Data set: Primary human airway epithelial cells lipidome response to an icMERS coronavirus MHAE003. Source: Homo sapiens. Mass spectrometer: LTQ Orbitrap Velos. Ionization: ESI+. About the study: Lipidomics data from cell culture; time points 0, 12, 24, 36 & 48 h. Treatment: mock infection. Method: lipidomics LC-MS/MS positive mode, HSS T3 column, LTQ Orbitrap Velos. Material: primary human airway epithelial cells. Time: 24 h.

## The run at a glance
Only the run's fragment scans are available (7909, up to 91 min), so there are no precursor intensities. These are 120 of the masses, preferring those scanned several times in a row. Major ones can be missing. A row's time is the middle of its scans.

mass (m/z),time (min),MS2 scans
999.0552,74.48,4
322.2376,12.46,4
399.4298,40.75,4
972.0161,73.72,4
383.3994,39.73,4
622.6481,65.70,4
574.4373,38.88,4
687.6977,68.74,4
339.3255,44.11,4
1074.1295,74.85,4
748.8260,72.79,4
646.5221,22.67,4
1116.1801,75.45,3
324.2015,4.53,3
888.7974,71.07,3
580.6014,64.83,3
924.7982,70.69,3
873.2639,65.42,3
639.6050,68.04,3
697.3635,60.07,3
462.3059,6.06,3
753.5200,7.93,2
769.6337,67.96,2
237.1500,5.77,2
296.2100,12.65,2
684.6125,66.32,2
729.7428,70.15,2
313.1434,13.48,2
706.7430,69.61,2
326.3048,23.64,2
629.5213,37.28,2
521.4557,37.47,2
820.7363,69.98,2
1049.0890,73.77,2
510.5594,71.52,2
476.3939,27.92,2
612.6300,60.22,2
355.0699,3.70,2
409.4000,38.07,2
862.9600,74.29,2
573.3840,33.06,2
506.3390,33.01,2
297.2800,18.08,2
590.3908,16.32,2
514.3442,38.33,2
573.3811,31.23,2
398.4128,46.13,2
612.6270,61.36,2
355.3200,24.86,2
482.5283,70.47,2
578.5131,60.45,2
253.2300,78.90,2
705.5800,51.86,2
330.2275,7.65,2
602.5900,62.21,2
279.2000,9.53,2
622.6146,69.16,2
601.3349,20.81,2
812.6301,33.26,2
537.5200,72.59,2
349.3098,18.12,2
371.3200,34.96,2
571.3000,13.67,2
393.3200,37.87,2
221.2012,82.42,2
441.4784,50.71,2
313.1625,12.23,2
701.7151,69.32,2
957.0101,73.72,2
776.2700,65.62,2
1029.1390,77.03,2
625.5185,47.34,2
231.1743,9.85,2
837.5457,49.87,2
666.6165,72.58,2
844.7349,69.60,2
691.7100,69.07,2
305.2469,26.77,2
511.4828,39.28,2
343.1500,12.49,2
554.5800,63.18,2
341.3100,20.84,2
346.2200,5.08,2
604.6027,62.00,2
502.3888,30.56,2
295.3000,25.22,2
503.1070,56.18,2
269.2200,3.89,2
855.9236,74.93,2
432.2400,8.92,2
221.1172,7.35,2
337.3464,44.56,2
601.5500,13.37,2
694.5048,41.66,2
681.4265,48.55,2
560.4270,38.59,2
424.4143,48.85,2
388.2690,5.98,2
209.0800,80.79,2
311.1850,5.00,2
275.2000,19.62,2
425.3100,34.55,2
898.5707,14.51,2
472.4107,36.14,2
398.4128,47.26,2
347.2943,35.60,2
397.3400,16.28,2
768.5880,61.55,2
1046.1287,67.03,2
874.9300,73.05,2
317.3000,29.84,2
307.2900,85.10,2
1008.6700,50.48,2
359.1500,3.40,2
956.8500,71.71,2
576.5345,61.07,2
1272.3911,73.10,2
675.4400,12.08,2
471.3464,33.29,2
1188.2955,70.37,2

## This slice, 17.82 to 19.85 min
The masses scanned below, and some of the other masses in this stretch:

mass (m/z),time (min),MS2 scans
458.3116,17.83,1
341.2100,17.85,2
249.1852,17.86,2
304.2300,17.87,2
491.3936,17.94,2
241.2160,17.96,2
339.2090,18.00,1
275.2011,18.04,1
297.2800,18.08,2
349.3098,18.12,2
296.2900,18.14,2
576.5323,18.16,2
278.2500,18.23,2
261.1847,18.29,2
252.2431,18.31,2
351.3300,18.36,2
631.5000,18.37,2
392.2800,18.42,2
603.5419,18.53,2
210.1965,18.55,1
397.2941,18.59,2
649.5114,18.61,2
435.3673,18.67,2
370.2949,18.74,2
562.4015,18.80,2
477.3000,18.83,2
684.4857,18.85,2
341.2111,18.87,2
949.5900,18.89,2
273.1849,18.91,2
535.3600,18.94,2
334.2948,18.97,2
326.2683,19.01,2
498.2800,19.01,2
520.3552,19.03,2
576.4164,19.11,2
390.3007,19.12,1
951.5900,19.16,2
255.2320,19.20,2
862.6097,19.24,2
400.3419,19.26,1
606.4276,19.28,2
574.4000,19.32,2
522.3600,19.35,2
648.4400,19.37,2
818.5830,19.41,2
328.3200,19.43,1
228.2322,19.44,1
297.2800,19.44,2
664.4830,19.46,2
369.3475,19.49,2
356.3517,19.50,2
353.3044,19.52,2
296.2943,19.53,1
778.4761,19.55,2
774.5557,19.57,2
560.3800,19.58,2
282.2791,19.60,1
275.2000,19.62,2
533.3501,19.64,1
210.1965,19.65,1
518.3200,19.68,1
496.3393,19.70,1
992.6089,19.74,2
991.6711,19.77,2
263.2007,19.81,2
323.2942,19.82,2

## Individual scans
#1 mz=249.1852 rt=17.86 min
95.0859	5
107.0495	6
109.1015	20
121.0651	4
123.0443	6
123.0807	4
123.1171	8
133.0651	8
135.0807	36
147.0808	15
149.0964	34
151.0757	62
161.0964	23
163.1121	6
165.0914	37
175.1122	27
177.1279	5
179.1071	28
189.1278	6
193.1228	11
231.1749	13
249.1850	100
Assigned product ions: 165.0914 C10H13O2+, 151.0757 C9H11O2+. Likely formula C16H24O2 ([M+H]+, ion C16H25O2+). Estimated probability 0.96.

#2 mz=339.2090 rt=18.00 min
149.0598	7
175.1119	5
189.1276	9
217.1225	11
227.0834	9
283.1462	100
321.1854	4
Mass differences fit C4H8 to 283.1462. Formula candidates: C18H31N2O2S+ 0.18. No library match.

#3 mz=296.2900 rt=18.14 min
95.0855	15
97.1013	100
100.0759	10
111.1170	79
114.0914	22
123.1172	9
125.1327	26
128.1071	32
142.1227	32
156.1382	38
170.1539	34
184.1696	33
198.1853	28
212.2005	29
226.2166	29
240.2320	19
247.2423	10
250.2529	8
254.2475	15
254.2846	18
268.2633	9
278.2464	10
Small ions: 95.0855 C7H11+. No formula scored well. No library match.

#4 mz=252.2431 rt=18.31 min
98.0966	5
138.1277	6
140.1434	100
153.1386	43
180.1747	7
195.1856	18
Peaks explained: 195.1856 C12H23N2+, 153.1386 C9H17N2+, 140.1434 C9H18N+. Likely formula C15H29N3 ([M+H]+, ion C15H30N3+). Estimated probability 0.98.

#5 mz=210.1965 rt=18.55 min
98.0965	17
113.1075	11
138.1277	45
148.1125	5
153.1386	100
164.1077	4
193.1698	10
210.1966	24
Assigned ions: 153.1386 C9H17N2+, 138.1277 C9H16N+. Likely formula C12H23N3 ([M+H]+, ion C12H24N3+). Estimated probability 0.85.

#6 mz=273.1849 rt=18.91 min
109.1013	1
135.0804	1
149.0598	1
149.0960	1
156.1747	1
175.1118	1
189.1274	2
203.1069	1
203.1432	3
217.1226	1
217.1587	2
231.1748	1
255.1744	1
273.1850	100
Peaks explained: 217.1587 C15H21O+, 203.1432 C14H19O+, 189.1274 C13H17O+, 135.0804 C9H11O+. Composition C18H25O2+; not identified further. Estimated probability 0.99.

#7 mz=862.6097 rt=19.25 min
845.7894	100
Best ion formula, uncertain: C42H88NO16+. A better scan would help confirm this. Much of the strong signal is not assigned to this ion.

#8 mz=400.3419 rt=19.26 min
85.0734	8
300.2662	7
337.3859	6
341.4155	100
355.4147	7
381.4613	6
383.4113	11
Best ion formula, uncertain: C23H46NO4+. Much of the strong signal is not assigned to this ion.

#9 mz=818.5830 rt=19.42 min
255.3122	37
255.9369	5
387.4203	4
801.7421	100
Composition C40H84NO15+; not identified further. A better scan would help confirm this. Much of the strong signal is not assigned to this ion.

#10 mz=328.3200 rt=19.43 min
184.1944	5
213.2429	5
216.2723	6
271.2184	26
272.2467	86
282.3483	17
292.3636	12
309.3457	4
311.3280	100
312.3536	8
Best ion formula, uncertain: C20H42NO2+. Much of the strong signal is not assigned to this ion.

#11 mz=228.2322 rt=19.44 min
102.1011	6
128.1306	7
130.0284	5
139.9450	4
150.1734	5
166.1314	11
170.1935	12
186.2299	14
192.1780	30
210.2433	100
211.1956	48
Best ion formula, uncertain: C14H30NO+. A better scan would help confirm this. Much of the strong signal is not assigned to this ion.

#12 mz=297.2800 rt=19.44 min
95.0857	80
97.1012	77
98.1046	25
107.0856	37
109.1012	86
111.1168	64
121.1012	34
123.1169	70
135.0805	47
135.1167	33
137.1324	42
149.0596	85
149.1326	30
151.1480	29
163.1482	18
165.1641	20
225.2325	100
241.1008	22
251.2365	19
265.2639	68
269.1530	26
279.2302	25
Small ions: 123.1169 C9H15+, 111.1168 C8H15+, 109.1012 C8H13+, 97.1012 C7H13+, 95.0857 C7H11+. No formula scored well. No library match.

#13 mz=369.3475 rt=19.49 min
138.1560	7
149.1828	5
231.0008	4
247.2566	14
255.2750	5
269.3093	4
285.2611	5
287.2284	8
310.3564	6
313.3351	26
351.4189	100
Best ion formula, uncertain: C22H45N2O2+. This ion alone may not settle the call. Much of the strong signal is not assigned to this ion.

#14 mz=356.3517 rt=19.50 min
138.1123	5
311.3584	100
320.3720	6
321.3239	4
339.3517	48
Best ion formula, uncertain: C22H46NO2+. Much of the strong signal is not assigned to this ion.

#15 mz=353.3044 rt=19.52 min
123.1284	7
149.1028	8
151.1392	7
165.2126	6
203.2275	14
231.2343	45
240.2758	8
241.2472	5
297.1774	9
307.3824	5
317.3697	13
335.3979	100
Best ion formula, uncertain: C22H41O3+. A better scan would help confirm this. Much of the strong signal is not assigned to this ion.

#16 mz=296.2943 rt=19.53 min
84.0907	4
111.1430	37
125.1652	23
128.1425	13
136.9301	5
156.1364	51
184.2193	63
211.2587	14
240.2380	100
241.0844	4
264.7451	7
Best ion formula, uncertain: C19H38NO+. Much of the strong signal is not assigned to this ion.

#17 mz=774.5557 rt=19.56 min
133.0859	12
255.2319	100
Tentatively CCCCCCCCCCCCCC(=O)OCCOCCOCCOCCOCCOCCOCCOCCOCCOCCOCCOCCO or a related isomer (C38H76O14, [M+NH4]+). Estimated probability 0.51.

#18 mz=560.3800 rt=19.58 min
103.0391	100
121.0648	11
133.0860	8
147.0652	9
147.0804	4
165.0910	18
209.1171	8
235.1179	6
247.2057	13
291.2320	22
Assigned product ions: 291.2320 C19H31O2+, 165.0910 C10H13O2+, 103.0391 C4H7O3+. Tentatively CCCCCCCCCc1ccc(OCCOCCOCCOCCOCCOCCOCC(=O)O)cc1 or a related isomer (C29H50O9, [M+NH4]+). Estimated probability 0.50.
Possible structures for C29H50O9 [M+NH4]+ (probability):
- CCCCCCCCCc1ccc(OCCOCCOCCOCCOCCOCCOCC(=O)O)cc1, p=20%
- CCC(C)CCC(CC)c1ccc(OCCOCCOCCOCCOCCOCCOCC(=O)O)cc1, p=6%
- not listed, p=74%

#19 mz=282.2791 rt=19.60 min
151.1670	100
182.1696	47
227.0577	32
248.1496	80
Composition C18H36NO+; not identified further. Much of the strong signal is not assigned to this ion.

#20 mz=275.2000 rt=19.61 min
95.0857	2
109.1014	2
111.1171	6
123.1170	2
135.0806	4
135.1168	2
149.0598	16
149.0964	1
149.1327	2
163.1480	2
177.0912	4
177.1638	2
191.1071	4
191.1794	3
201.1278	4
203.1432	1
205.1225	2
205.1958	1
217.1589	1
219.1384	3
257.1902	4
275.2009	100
Fragments: 149.0598 C9H9O2+, 111.1171 C8H15+. Composition C18H27O2+; not identified further. Estimated probability 1.00.

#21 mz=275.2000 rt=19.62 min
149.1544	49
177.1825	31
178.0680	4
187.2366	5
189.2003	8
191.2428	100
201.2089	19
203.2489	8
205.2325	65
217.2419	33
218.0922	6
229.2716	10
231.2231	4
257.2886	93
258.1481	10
Composition C18H27O2+; not identified further. A better scan would help confirm this. Much of the strong signal is not assigned to this ion.

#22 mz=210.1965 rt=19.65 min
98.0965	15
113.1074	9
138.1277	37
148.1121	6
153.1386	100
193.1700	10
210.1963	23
Fragments: 193.1700 C12H21N2+, 153.1386 C9H17N2+, 138.1277 C9H16N+, 98.0965 C6H12N+. Likely formula C12H23N3 ([M+H]+, ion C12H24N3+). Estimated probability 0.85.

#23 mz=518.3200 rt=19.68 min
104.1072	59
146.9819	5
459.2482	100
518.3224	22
Mass differences fit C3H9N to 459.2482. Assigned product ions: 459.2482 C21H41NaO7P+, 146.9819 C2H5NaO4P+, 104.1072 C5H14NO+. Probably LPC 16:0, C24H50NO7P, as [M+Na]+. Estimated probability 0.73.

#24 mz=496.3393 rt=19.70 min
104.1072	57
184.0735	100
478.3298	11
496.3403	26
Elutes with scan 23, and the two masses fit one molecule, C24H50NO7P, as [M+Na]+ there and [M+H]+ here. Assigned product ions: 478.3298 C24H49NO6P+, 184.0735 C5H15NO4P+, 104.1072 C5H14NO+. Lipid: LPC 16:0 (C24H50NO7P, [M+H]+).

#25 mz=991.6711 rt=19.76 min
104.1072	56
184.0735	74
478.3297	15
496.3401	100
Peaks explained: 184.0735 C5H15NO4P+, 104.1072 C5H14NO+. Composition C48H101N2O14P2+; not identified further. Estimated probability 0.99.

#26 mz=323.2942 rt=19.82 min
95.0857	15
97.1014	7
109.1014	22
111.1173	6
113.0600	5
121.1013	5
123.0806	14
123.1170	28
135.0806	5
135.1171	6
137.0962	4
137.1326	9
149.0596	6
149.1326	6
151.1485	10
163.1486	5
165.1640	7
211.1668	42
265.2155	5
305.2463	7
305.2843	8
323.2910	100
Mass differences fit H2O to 305.2843. Small ions: 151.1485 C11H19+, 137.1326 C10H17+, 123.1170 C9H15+, 109.1014 C8H13+, 95.0857 C7H11+. No formula scored well. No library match.

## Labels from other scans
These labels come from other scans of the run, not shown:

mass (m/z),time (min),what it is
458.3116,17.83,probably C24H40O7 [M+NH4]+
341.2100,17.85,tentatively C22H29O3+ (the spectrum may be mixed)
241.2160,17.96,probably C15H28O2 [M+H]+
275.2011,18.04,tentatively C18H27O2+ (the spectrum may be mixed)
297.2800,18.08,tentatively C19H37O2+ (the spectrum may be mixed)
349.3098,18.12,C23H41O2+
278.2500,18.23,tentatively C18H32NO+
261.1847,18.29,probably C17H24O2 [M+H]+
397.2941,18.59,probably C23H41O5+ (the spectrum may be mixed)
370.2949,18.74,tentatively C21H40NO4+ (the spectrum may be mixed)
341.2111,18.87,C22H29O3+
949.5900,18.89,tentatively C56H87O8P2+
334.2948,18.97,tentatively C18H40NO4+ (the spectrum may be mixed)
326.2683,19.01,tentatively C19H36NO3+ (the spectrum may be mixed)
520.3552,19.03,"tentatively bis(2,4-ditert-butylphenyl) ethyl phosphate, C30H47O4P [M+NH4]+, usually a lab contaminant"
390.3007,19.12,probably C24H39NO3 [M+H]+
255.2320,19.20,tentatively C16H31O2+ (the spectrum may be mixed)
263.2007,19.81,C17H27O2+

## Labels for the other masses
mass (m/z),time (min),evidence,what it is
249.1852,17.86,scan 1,probably C16H24O2 [M+H]+
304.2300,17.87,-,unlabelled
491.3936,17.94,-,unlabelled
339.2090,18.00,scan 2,unlabelled
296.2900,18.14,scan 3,unlabelled
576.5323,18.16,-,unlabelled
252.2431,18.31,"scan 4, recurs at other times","probably C15H29N3 [M+H]+ (perhaps background, or a peak's tail)"
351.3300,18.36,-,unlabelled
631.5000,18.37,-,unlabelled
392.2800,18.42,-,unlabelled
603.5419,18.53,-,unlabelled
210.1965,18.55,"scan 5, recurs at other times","probably C12H23N3 [M+H]+ (perhaps background, or a peak's tail)"
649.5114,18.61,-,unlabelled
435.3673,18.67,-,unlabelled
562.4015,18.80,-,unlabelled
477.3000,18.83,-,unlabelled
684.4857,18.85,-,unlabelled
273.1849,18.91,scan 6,C18H25O2+
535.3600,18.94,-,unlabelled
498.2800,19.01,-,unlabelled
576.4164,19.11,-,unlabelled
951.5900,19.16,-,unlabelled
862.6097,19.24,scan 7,tentatively C42H88NO16+ (the spectrum may be mixed)
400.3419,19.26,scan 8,tentatively C23H46NO4+ (the spectrum may be mixed)
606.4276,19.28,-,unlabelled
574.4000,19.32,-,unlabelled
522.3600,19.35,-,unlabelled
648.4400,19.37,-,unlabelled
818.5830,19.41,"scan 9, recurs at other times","probably C40H84NO15+ (the spectrum may be mixed) (perhaps background, or a peak's tail)"
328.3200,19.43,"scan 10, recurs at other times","tentatively C20H42NO2+ (the spectrum may be mixed) (perhaps background, or a peak's tail)"
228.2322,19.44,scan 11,tentatively C14H30NO+ (the spectrum may be mixed)
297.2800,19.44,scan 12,unlabelled
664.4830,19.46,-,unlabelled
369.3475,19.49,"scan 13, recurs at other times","tentatively C22H45N2O2+ (the spectrum may be mixed) (perhaps background, or a peak's tail)"
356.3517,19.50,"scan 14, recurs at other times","tentatively C22H46NO2+ (the spectrum may be mixed) (perhaps background, or a peak's tail)"
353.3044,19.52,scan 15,tentatively C22H41O3+ (the spectrum may be mixed)
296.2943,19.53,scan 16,tentatively C19H38NO+ (the spectrum may be mixed)
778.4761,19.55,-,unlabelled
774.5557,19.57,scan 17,"tentatively CCCCCCCCCCCCCC(=O)OCCOCCOCCOCCOCCOCCOCCOCCOCCOCCOCCOCCO or an isomer, C38H76O14 [M+NH4]+, usually a lab contaminant"
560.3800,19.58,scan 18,"tentatively CCCCCCCCCc1ccc(OCCOCCOCCOCCOCCOCCOCC(=O)O)cc1 or an isomer, C29H50O9 [M+NH4]+, usually a lab contaminant"
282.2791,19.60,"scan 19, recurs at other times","probably C18H36NO+ (the spectrum may be mixed) (perhaps background, or a peak's tail)"
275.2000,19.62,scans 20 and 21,C18H27O2+
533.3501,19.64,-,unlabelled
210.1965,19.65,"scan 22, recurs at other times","probably C12H23N3 [M+H]+ (perhaps background, or a peak's tail)"
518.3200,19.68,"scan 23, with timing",probably [M+Na]+ of the molecule that gives 496.3393 (LPC 16:0)
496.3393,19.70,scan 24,"LPC 16:0, C24H50NO7P [M+H]+"
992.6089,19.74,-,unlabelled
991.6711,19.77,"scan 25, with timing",probably [2M+H]+ of the molecule that gives 496.3393 (LPC 16:0)
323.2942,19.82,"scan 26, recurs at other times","unlabelled (perhaps background, or a peak's tail)"

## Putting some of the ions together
- At 19.70 min, 3 masses probably come from one molecule, LPC 16:0 (C24H50NO7P): 496.3393 [M+H]+, 518.3200 [M+Na]+ and 991.6711 [2M+H]+.